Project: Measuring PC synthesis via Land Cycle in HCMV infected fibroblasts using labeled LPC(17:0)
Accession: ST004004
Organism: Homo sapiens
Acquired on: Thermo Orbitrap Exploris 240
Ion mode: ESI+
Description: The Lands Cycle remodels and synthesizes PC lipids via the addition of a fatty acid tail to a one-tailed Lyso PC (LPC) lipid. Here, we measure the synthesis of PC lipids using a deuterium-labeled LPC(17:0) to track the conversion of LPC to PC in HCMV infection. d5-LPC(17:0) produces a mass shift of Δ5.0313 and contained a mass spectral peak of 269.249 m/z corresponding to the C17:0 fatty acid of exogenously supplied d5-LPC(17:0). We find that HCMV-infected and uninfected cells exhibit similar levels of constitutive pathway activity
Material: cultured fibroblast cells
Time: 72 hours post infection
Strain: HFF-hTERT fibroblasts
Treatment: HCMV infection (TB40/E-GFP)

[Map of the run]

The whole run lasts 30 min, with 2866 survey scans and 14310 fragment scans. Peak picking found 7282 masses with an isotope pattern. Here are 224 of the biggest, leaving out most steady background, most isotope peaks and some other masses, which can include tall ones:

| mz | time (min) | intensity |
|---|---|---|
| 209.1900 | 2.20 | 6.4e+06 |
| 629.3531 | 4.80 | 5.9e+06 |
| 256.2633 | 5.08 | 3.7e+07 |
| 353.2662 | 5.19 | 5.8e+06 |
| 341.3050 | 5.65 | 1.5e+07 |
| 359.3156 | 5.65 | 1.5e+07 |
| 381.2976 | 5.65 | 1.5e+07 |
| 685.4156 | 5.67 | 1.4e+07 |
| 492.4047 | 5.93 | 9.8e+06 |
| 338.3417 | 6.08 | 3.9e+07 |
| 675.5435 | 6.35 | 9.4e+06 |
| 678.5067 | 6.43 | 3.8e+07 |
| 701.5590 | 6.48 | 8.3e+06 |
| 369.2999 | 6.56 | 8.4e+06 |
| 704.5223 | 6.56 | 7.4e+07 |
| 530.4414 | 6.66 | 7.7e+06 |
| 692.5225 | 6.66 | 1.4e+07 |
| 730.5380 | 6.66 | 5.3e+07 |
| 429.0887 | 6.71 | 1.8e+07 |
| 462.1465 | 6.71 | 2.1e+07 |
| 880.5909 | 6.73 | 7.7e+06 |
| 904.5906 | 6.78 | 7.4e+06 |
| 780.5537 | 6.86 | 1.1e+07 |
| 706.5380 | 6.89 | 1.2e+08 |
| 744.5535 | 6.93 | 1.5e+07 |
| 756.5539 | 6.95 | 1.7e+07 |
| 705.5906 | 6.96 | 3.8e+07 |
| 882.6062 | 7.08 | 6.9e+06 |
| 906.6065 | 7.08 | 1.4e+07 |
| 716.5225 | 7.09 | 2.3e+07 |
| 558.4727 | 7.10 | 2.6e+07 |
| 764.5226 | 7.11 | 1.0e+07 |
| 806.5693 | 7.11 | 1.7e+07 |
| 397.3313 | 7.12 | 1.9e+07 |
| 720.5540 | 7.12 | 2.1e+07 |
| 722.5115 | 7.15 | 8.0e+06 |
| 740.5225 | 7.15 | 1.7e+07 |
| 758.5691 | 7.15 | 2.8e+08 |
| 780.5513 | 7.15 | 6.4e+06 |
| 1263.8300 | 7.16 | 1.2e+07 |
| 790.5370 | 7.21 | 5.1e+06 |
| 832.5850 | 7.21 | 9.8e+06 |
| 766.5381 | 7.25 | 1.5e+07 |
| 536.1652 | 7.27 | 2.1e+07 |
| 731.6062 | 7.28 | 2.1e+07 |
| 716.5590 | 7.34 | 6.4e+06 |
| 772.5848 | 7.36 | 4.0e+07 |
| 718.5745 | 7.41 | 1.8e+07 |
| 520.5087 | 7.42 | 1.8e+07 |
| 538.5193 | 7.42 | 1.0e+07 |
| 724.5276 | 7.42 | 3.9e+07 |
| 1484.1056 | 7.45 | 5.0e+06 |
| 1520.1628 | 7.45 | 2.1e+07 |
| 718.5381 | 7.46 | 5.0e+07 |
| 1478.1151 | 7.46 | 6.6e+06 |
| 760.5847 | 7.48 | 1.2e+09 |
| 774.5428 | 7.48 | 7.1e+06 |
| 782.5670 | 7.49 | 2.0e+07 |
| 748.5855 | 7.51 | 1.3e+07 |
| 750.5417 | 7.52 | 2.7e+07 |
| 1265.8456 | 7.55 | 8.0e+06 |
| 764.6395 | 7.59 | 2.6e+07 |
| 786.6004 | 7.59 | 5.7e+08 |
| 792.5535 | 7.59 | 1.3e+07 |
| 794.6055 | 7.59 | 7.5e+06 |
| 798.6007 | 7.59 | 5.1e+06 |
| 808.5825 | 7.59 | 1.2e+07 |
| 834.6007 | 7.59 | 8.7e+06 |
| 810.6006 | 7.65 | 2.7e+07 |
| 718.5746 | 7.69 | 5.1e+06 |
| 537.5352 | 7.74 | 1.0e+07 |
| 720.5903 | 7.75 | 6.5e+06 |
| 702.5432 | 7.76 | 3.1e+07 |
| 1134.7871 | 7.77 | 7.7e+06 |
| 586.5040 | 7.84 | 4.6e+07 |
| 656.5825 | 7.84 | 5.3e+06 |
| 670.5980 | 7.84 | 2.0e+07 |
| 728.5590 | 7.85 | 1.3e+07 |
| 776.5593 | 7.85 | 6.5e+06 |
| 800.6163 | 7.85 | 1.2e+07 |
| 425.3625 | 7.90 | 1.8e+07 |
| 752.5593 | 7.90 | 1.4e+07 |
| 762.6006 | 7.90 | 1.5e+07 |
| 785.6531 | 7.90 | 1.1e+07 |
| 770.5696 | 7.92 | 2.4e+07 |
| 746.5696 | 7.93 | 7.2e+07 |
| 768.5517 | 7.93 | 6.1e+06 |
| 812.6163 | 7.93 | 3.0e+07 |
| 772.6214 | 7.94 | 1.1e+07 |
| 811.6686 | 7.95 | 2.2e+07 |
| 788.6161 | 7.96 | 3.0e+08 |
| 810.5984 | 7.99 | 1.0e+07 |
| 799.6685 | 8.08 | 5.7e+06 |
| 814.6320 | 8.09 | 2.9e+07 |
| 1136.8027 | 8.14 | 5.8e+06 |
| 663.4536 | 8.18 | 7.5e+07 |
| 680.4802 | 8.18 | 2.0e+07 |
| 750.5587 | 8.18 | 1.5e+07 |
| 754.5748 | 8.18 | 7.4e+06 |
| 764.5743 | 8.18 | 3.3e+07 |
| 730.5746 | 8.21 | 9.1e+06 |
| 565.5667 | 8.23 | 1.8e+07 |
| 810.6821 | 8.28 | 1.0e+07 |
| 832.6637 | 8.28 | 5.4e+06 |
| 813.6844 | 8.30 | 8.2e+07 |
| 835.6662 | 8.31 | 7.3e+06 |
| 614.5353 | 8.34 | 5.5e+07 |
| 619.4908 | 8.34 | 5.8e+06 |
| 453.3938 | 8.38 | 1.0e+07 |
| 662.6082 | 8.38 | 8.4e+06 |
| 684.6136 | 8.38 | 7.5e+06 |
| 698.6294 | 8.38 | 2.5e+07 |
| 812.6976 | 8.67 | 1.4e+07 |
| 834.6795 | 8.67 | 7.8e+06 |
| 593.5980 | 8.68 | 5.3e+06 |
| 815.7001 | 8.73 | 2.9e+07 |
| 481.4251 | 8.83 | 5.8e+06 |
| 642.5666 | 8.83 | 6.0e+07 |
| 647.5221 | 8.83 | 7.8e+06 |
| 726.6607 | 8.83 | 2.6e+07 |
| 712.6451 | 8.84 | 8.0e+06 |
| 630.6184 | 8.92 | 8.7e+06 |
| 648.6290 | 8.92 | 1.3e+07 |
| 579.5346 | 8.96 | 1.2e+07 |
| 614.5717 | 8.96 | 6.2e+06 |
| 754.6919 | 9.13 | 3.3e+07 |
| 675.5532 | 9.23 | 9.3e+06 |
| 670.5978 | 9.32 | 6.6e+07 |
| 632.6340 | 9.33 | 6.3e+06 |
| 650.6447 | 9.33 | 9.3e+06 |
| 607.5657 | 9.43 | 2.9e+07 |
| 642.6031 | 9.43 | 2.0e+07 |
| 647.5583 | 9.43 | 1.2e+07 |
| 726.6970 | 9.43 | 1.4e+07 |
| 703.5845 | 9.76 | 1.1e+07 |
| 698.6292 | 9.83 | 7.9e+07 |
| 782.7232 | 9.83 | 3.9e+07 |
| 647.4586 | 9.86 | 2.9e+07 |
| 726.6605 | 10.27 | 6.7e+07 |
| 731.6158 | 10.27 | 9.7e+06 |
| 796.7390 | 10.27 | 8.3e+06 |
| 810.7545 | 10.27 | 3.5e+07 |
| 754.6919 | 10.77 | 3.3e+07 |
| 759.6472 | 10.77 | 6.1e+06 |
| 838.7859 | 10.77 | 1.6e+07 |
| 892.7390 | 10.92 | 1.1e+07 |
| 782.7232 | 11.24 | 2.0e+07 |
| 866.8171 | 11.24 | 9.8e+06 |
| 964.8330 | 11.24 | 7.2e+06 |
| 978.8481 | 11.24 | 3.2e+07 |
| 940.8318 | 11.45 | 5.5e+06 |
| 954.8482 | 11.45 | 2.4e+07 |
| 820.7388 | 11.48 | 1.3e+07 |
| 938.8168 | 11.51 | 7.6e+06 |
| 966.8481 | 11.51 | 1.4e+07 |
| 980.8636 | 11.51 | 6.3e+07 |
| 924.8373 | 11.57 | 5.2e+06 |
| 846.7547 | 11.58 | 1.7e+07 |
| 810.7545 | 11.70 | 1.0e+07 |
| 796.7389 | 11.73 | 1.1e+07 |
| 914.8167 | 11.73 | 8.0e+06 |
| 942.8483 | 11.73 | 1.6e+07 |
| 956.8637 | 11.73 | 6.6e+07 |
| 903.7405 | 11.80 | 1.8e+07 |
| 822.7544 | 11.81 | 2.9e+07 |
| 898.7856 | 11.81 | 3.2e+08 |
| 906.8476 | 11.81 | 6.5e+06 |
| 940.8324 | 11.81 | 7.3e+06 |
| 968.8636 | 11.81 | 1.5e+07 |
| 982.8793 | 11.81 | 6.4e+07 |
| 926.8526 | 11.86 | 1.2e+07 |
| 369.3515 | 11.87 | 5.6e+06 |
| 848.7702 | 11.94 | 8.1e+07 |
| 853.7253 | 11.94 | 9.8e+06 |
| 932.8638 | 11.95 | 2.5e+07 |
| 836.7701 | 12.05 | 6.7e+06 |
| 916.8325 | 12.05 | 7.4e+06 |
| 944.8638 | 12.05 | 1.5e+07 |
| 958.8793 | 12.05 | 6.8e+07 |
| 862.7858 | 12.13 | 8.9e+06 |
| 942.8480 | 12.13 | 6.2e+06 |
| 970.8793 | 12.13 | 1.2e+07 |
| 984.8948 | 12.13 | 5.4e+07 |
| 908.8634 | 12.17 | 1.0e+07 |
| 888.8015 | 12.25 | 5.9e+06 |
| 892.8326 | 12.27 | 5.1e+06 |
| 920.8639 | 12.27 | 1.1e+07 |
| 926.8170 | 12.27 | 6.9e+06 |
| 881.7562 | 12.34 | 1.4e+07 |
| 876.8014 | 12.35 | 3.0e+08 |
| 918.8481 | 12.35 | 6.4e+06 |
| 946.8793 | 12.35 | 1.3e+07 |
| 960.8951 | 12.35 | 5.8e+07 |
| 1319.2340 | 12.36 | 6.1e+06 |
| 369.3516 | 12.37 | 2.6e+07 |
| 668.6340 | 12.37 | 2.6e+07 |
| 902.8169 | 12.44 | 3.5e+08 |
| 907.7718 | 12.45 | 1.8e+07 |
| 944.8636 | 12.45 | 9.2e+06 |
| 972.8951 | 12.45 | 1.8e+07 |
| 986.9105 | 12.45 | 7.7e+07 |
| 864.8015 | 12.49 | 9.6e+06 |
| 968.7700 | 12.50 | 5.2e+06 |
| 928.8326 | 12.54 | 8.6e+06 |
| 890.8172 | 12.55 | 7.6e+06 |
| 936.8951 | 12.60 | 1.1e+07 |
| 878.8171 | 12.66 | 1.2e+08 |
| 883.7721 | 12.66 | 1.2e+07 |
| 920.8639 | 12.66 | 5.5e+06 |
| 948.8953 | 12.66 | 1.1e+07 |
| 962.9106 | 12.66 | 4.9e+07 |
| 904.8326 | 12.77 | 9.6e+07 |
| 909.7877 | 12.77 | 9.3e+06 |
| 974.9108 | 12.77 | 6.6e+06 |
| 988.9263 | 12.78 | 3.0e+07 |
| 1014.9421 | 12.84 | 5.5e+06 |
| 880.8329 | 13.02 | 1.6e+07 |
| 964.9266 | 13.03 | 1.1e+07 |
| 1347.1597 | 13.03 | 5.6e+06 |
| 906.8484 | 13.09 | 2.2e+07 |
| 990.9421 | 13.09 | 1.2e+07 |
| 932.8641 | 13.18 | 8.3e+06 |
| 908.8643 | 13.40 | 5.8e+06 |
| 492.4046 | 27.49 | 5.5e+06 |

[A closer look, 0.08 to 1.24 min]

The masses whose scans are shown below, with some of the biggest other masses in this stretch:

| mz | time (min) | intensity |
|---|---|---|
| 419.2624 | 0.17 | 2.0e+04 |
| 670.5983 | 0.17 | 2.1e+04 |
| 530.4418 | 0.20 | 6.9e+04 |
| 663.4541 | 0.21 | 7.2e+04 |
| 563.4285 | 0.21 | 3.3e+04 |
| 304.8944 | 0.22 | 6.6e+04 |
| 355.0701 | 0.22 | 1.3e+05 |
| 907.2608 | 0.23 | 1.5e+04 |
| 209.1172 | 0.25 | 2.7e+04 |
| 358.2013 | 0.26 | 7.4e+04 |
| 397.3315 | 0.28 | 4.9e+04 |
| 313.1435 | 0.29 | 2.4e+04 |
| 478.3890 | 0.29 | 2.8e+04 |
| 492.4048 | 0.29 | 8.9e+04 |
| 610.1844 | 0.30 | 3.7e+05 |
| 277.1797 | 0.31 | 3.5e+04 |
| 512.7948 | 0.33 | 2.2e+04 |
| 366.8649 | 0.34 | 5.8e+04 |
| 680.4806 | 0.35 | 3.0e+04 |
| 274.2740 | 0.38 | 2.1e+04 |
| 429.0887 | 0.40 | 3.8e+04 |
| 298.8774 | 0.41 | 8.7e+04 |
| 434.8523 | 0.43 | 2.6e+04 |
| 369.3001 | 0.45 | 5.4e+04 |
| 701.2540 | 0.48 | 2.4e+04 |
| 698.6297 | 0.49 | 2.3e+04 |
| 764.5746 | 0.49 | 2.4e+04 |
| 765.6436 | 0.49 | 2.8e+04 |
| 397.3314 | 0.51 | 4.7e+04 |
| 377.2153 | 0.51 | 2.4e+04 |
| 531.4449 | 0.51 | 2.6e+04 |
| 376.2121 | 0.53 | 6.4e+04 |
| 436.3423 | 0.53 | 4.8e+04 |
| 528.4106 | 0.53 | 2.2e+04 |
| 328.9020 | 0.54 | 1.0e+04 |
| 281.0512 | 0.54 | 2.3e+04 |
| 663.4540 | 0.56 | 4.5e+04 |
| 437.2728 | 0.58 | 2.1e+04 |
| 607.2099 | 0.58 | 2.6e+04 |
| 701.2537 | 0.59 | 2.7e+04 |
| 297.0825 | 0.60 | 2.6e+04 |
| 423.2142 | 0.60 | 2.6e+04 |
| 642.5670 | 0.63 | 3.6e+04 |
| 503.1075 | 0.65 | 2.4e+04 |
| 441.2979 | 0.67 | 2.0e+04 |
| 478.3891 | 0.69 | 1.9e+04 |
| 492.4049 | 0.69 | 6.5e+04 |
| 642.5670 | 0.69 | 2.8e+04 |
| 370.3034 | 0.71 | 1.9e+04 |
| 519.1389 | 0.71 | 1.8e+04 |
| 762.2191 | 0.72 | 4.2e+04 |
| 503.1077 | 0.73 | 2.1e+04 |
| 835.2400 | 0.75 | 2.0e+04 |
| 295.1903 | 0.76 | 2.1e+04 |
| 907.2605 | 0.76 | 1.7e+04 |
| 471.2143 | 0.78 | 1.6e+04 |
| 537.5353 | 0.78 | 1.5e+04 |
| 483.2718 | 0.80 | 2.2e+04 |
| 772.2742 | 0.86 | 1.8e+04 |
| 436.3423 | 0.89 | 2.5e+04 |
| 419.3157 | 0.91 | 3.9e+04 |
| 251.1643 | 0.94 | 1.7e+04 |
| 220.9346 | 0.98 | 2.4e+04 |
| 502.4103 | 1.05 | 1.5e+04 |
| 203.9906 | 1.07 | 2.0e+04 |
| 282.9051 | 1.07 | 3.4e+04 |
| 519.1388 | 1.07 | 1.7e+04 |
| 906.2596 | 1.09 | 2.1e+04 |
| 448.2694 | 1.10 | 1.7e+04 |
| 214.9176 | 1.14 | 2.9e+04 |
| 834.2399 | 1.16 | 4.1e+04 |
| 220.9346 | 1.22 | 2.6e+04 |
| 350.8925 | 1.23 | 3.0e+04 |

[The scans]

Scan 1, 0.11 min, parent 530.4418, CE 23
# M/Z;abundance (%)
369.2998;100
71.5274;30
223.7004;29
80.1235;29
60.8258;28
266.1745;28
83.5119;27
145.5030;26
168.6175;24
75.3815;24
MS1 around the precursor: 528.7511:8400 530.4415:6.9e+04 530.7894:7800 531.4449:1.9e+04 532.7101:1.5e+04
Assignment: Ion formula C30H60NO6+; adduct and structure open. Much of the strong signal is not assigned to this ion.

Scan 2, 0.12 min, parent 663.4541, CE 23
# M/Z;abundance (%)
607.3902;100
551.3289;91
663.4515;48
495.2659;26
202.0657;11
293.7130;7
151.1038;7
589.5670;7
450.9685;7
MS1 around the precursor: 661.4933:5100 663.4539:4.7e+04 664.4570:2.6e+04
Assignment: [M+H]+ of C42H63O4P, probably Tris(2,4-di-tert-butylphenyl)phosphate, CC(C)(C)c1ccc(OP(=O)(Oc2ccc(C(C)(C)C)cc2C(C)(C)C)Oc2ccc(C(C)(C)C)cc2C(C)(C)C)c(C(C)(C)C)c1. Likely class: Organic phosphoric acids and derivatives.
Peaks: 663.4515 C42H64O4P+ (precursor) | 607.3902 C38H56O4P+ | 551.3289 C34H48O4P+ | 495.2659 C30H40O4P+
Chance of each structure for C42H63O4P [M+H]+: Tris(2,4-di-tert-butylphenyl)phosphate, CC(C)(C)c1ccc(OP(=O)(Oc2ccc(C(C)(C)C)cc2C(C)(C)C)Oc2ccc(C(C)(C)C)cc2C(C)(C)C)c(C(C)(C)C)c1 0.76 | none of these 0.24

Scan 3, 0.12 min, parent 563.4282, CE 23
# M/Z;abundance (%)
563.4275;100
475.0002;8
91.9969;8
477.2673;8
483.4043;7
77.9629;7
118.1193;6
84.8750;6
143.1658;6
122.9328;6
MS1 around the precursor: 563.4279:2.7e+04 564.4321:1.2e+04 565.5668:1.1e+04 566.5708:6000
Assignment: Tentative composition C32H60NaO6+. Another ion of the same compound would help confirm this.

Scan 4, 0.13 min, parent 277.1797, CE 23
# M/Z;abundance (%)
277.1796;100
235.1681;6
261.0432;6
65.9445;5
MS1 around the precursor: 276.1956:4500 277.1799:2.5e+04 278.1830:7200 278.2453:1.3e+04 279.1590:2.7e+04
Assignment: Tentative composition C17H25O3+. A better scan would help confirm this.

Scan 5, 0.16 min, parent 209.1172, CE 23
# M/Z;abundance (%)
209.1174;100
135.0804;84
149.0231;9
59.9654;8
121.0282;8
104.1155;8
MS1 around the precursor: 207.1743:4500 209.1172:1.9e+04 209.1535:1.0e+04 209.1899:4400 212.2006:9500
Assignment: Ion formula C12H17O3+; adduct and structure open.
Peaks: 209.1174 C12H17O3+ (precursor) | 135.0804 C9H11O+ | 121.0282 C7H5O2+

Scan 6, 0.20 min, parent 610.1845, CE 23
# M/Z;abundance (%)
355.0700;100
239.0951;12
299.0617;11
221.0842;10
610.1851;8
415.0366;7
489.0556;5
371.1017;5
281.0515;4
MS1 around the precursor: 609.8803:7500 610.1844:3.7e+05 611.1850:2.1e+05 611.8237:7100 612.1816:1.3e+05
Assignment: Likely siloxane background ion.

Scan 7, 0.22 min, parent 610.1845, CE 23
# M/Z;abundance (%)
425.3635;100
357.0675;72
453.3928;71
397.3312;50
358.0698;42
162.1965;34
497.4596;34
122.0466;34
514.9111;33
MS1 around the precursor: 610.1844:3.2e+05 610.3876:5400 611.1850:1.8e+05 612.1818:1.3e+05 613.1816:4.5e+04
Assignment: Likely siloxane background ion. A better scan would help confirm this.

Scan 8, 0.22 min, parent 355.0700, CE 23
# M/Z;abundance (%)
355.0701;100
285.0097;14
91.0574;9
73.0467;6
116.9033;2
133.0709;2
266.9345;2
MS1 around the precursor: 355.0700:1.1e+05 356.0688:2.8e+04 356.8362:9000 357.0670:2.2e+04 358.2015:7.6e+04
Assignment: Likely siloxane background ion.

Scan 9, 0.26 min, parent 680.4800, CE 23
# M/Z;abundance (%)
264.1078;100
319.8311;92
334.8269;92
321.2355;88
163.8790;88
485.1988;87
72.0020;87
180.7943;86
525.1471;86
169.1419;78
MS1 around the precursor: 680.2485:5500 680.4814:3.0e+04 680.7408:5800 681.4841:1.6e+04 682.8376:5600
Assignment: Ion formula C42H67NO4P+; adduct and structure open. Another ion of the same compound would help confirm this. Much of the strong signal is not assigned to this ion.

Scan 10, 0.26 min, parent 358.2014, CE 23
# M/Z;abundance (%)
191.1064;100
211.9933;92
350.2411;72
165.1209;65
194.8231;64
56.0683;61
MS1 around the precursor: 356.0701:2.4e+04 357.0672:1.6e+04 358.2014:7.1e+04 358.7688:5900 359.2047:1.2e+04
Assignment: Tentative composition C21H28NO4+.

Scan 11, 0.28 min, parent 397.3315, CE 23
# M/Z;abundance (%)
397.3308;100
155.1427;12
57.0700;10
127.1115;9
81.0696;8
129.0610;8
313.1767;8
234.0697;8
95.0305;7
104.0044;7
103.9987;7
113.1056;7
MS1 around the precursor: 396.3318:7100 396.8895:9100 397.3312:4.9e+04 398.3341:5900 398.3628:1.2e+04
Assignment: Tentative composition C24H45O4+. May be an in-source fragment.

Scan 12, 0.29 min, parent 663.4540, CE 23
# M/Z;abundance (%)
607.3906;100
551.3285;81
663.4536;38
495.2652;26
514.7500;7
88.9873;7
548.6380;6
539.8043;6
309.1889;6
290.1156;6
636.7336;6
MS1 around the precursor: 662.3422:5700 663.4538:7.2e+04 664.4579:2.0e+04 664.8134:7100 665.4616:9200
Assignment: [M+H]+ of C42H63O4P, probably Tris(2,4-di-tert-butylphenyl)phosphate, CC(C)(C)c1ccc(OP(=O)(Oc2ccc(C(C)(C)C)cc2C(C)(C)C)Oc2ccc(C(C)(C)C)cc2C(C)(C)C)c(C(C)(C)C)c1. Likely class: Organic phosphoric acids and derivatives.
Peaks: 663.4536 C42H64O4P+ (precursor) | 607.3906 C38H56O4P+ | 551.3285 C34H48O4P+ | 495.2652 C30H40O4P+
Chance of each structure for C42H63O4P [M+H]+: Tris(2,4-di-tert-butylphenyl)phosphate, CC(C)(C)c1ccc(OP(=O)(Oc2ccc(C(C)(C)C)cc2C(C)(C)C)Oc2ccc(C(C)(C)C)cc2C(C)(C)C)c(C(C)(C)C)c1 0.76 | none of these 0.24

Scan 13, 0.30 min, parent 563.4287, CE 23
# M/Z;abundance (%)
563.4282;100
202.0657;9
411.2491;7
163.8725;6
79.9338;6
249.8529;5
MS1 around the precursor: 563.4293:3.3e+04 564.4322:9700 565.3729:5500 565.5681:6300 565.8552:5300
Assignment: Tentative composition C32H60NaO6+. Another ion of the same compound would help confirm this.

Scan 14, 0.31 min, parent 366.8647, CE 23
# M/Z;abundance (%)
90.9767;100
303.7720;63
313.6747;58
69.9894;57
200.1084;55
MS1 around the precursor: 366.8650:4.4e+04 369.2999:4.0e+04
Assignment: Likely inorganic or metal-containing ion.

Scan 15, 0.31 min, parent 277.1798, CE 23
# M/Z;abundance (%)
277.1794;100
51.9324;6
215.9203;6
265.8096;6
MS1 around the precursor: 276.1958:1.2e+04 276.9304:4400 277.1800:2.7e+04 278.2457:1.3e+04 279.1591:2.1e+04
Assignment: Tentative composition C17H25O3+.

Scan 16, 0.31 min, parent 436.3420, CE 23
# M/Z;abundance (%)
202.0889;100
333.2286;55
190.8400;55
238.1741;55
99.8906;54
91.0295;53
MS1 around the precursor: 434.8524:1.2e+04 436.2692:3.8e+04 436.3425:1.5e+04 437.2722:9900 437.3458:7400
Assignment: Tentative composition C26H46NO4+. Much of the strong signal is not assigned to this ion. The spectrum may be mixed.

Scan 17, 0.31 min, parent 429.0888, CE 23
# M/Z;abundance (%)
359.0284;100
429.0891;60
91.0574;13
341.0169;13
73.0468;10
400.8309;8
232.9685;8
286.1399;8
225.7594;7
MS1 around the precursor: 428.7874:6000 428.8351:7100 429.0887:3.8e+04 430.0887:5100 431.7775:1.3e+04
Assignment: Likely siloxane background ion.

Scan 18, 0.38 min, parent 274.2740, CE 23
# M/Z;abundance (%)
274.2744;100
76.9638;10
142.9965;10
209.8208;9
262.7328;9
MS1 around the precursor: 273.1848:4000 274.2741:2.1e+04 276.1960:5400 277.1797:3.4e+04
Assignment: Tentative composition C16H36NO2+.

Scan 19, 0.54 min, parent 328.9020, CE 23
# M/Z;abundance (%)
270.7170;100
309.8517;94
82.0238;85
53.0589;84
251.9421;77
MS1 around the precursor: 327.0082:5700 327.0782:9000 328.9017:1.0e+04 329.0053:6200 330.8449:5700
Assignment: Likely inorganic or metal-containing ion.

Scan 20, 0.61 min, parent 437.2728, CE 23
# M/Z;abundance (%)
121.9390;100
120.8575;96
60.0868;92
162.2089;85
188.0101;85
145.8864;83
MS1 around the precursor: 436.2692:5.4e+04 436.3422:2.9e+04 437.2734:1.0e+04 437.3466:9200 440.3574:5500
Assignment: Tentative composition C24H38NO6+. The selected precursor is its M+1 isotope peak.

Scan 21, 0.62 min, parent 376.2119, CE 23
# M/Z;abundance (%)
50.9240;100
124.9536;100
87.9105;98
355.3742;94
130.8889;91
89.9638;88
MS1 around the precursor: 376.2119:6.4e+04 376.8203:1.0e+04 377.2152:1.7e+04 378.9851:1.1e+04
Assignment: Tentative composition C21H30NO5+. A better scan would help confirm this. Much of the strong signal is not assigned to this ion.

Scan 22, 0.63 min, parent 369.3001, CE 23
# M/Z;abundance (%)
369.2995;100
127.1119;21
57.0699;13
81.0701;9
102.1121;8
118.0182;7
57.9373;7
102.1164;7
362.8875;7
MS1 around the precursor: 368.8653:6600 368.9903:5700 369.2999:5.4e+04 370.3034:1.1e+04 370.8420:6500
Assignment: Tentative composition C22H41O4+. May be an in-source fragment.
Peaks: 369.2995 C22H41O4+ (precursor) | 127.1119 C8H15O+ | 81.0701 C6H9+ | 57.0699 C4H9+

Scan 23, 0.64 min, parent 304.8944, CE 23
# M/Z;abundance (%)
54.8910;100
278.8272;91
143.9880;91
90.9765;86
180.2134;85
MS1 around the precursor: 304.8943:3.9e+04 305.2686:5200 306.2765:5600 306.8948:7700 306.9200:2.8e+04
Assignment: Likely inorganic or metal-containing ion.

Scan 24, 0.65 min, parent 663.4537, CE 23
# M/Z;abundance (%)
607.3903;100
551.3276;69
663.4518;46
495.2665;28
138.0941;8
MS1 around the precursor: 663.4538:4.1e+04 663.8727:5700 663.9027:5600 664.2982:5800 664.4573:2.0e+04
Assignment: [M+H]+ of C42H63O4P, probably Tris(2,4-di-tert-butylphenyl)phosphate, CC(C)(C)c1ccc(OP(=O)(Oc2ccc(C(C)(C)C)cc2C(C)(C)C)Oc2ccc(C(C)(C)C)cc2C(C)(C)C)c(C(C)(C)C)c1. Likely class: Organic phosphoric acids and derivatives.
Peaks: 663.4518 C42H64O4P+ (precursor) | 607.3903 C38H56O4P+ | 551.3276 C34H48O4P+ | 495.2665 C30H40O4P+
Chance of each structure for C42H63O4P [M+H]+: Tris(2,4-di-tert-butylphenyl)phosphate, CC(C)(C)c1ccc(OP(=O)(Oc2ccc(C(C)(C)C)cc2C(C)(C)C)Oc2ccc(C(C)(C)C)cc2C(C)(C)C)c(C(C)(C)C)c1 0.77 | none of these 0.23

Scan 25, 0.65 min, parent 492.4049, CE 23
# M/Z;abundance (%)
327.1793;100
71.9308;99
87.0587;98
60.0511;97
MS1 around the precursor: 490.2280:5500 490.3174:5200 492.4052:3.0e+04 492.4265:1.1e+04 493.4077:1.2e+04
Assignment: Tentative composition C30H54NO4+. A better scan would help confirm this. Much of the strong signal is not assigned to this ion.

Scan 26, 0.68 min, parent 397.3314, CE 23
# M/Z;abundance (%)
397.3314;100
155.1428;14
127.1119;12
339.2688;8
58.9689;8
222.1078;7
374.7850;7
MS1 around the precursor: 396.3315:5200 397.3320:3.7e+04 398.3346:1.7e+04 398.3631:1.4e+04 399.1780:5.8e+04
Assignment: Tentative composition C24H45O4+. May be an in-source fragment.

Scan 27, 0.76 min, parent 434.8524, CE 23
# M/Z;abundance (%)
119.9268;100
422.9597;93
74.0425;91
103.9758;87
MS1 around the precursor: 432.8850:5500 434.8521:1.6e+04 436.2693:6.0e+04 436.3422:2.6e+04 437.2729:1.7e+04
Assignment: Likely inorganic or metal-containing ion.

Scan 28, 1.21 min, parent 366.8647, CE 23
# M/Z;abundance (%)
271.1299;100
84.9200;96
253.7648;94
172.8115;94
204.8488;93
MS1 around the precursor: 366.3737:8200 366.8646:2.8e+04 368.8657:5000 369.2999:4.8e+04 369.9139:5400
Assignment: Likely inorganic or metal-containing ion.

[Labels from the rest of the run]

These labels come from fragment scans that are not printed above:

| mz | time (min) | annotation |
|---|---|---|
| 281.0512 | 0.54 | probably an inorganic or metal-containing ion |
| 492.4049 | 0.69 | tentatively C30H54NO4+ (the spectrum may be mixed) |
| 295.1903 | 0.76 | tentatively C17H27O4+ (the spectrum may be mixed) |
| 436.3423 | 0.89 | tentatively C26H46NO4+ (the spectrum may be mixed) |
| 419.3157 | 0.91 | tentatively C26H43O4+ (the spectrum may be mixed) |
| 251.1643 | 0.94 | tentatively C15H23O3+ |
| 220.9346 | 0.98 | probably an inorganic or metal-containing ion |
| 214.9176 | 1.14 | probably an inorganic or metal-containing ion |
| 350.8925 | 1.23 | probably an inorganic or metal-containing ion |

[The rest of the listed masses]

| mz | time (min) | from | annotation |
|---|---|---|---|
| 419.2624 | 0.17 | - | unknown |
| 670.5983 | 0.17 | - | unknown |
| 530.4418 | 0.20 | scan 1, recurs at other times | probably C30H60NO6+ (the spectrum may be mixed) (perhaps background, or a peak's tail) |
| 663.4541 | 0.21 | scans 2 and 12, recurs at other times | likely Tris(2,4-di-tert-butylphenyl)phosphate, C42H63O4P [M+H]+, usually a lab contaminant (perhaps background, or a peak's tail) |
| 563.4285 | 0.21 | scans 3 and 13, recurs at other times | tentatively C32H60NaO6+ (perhaps background, or a peak's tail) |
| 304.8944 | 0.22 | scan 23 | probably an inorganic or metal-containing ion |
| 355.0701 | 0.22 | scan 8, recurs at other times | probably a siloxane background ion (perhaps background, or a peak's tail) |
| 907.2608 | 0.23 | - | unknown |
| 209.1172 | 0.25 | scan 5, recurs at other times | C12H17O3+ (perhaps background, or a peak's tail) |
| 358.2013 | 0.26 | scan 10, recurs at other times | tentatively C21H28NO4+ (perhaps background, or a peak's tail) |
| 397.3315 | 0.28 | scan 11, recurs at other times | tentatively C24H45O4+ (perhaps background, or a peak's tail) |
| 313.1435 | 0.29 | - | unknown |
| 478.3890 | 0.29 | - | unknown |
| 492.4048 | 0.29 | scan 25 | tentatively C30H54NO4+ (the spectrum may be mixed) |
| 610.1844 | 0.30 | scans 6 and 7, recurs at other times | probably a siloxane background ion (perhaps background, or a peak's tail) |
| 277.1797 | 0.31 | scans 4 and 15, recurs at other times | tentatively C17H25O3+ (perhaps background, or a peak's tail) |
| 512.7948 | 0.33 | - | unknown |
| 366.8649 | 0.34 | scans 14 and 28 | probably an inorganic or metal-containing ion |
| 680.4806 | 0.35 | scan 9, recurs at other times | probably C42H67NO4P+ (the spectrum may be mixed) (perhaps background, or a peak's tail) |
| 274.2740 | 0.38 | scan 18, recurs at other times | tentatively C16H36NO2+ (perhaps background, or a peak's tail) |
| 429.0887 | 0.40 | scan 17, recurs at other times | probably a siloxane background ion (perhaps background, or a peak's tail) |
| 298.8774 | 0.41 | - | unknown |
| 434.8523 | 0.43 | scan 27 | probably an inorganic or metal-containing ion |
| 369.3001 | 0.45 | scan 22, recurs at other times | tentatively C22H41O4+ (perhaps background, or a peak's tail) |
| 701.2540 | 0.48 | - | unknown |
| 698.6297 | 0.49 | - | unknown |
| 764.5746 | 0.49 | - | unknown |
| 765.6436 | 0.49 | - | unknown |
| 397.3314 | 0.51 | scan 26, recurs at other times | tentatively C24H45O4+ (perhaps background, or a peak's tail) |
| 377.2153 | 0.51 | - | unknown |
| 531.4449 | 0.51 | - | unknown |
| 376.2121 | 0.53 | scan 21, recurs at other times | tentatively C21H30NO5+ (the spectrum may be mixed) (perhaps background, or a peak's tail) |
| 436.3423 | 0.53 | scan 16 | tentatively C26H46NO4+ (the spectrum may be mixed) |
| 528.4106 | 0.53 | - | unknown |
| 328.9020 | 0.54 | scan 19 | probably an inorganic or metal-containing ion |
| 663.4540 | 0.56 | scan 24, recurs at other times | likely Tris(2,4-di-tert-butylphenyl)phosphate, C42H63O4P [M+H]+, usually a lab contaminant (perhaps background, or a peak's tail) |
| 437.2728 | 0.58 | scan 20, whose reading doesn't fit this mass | unknown |
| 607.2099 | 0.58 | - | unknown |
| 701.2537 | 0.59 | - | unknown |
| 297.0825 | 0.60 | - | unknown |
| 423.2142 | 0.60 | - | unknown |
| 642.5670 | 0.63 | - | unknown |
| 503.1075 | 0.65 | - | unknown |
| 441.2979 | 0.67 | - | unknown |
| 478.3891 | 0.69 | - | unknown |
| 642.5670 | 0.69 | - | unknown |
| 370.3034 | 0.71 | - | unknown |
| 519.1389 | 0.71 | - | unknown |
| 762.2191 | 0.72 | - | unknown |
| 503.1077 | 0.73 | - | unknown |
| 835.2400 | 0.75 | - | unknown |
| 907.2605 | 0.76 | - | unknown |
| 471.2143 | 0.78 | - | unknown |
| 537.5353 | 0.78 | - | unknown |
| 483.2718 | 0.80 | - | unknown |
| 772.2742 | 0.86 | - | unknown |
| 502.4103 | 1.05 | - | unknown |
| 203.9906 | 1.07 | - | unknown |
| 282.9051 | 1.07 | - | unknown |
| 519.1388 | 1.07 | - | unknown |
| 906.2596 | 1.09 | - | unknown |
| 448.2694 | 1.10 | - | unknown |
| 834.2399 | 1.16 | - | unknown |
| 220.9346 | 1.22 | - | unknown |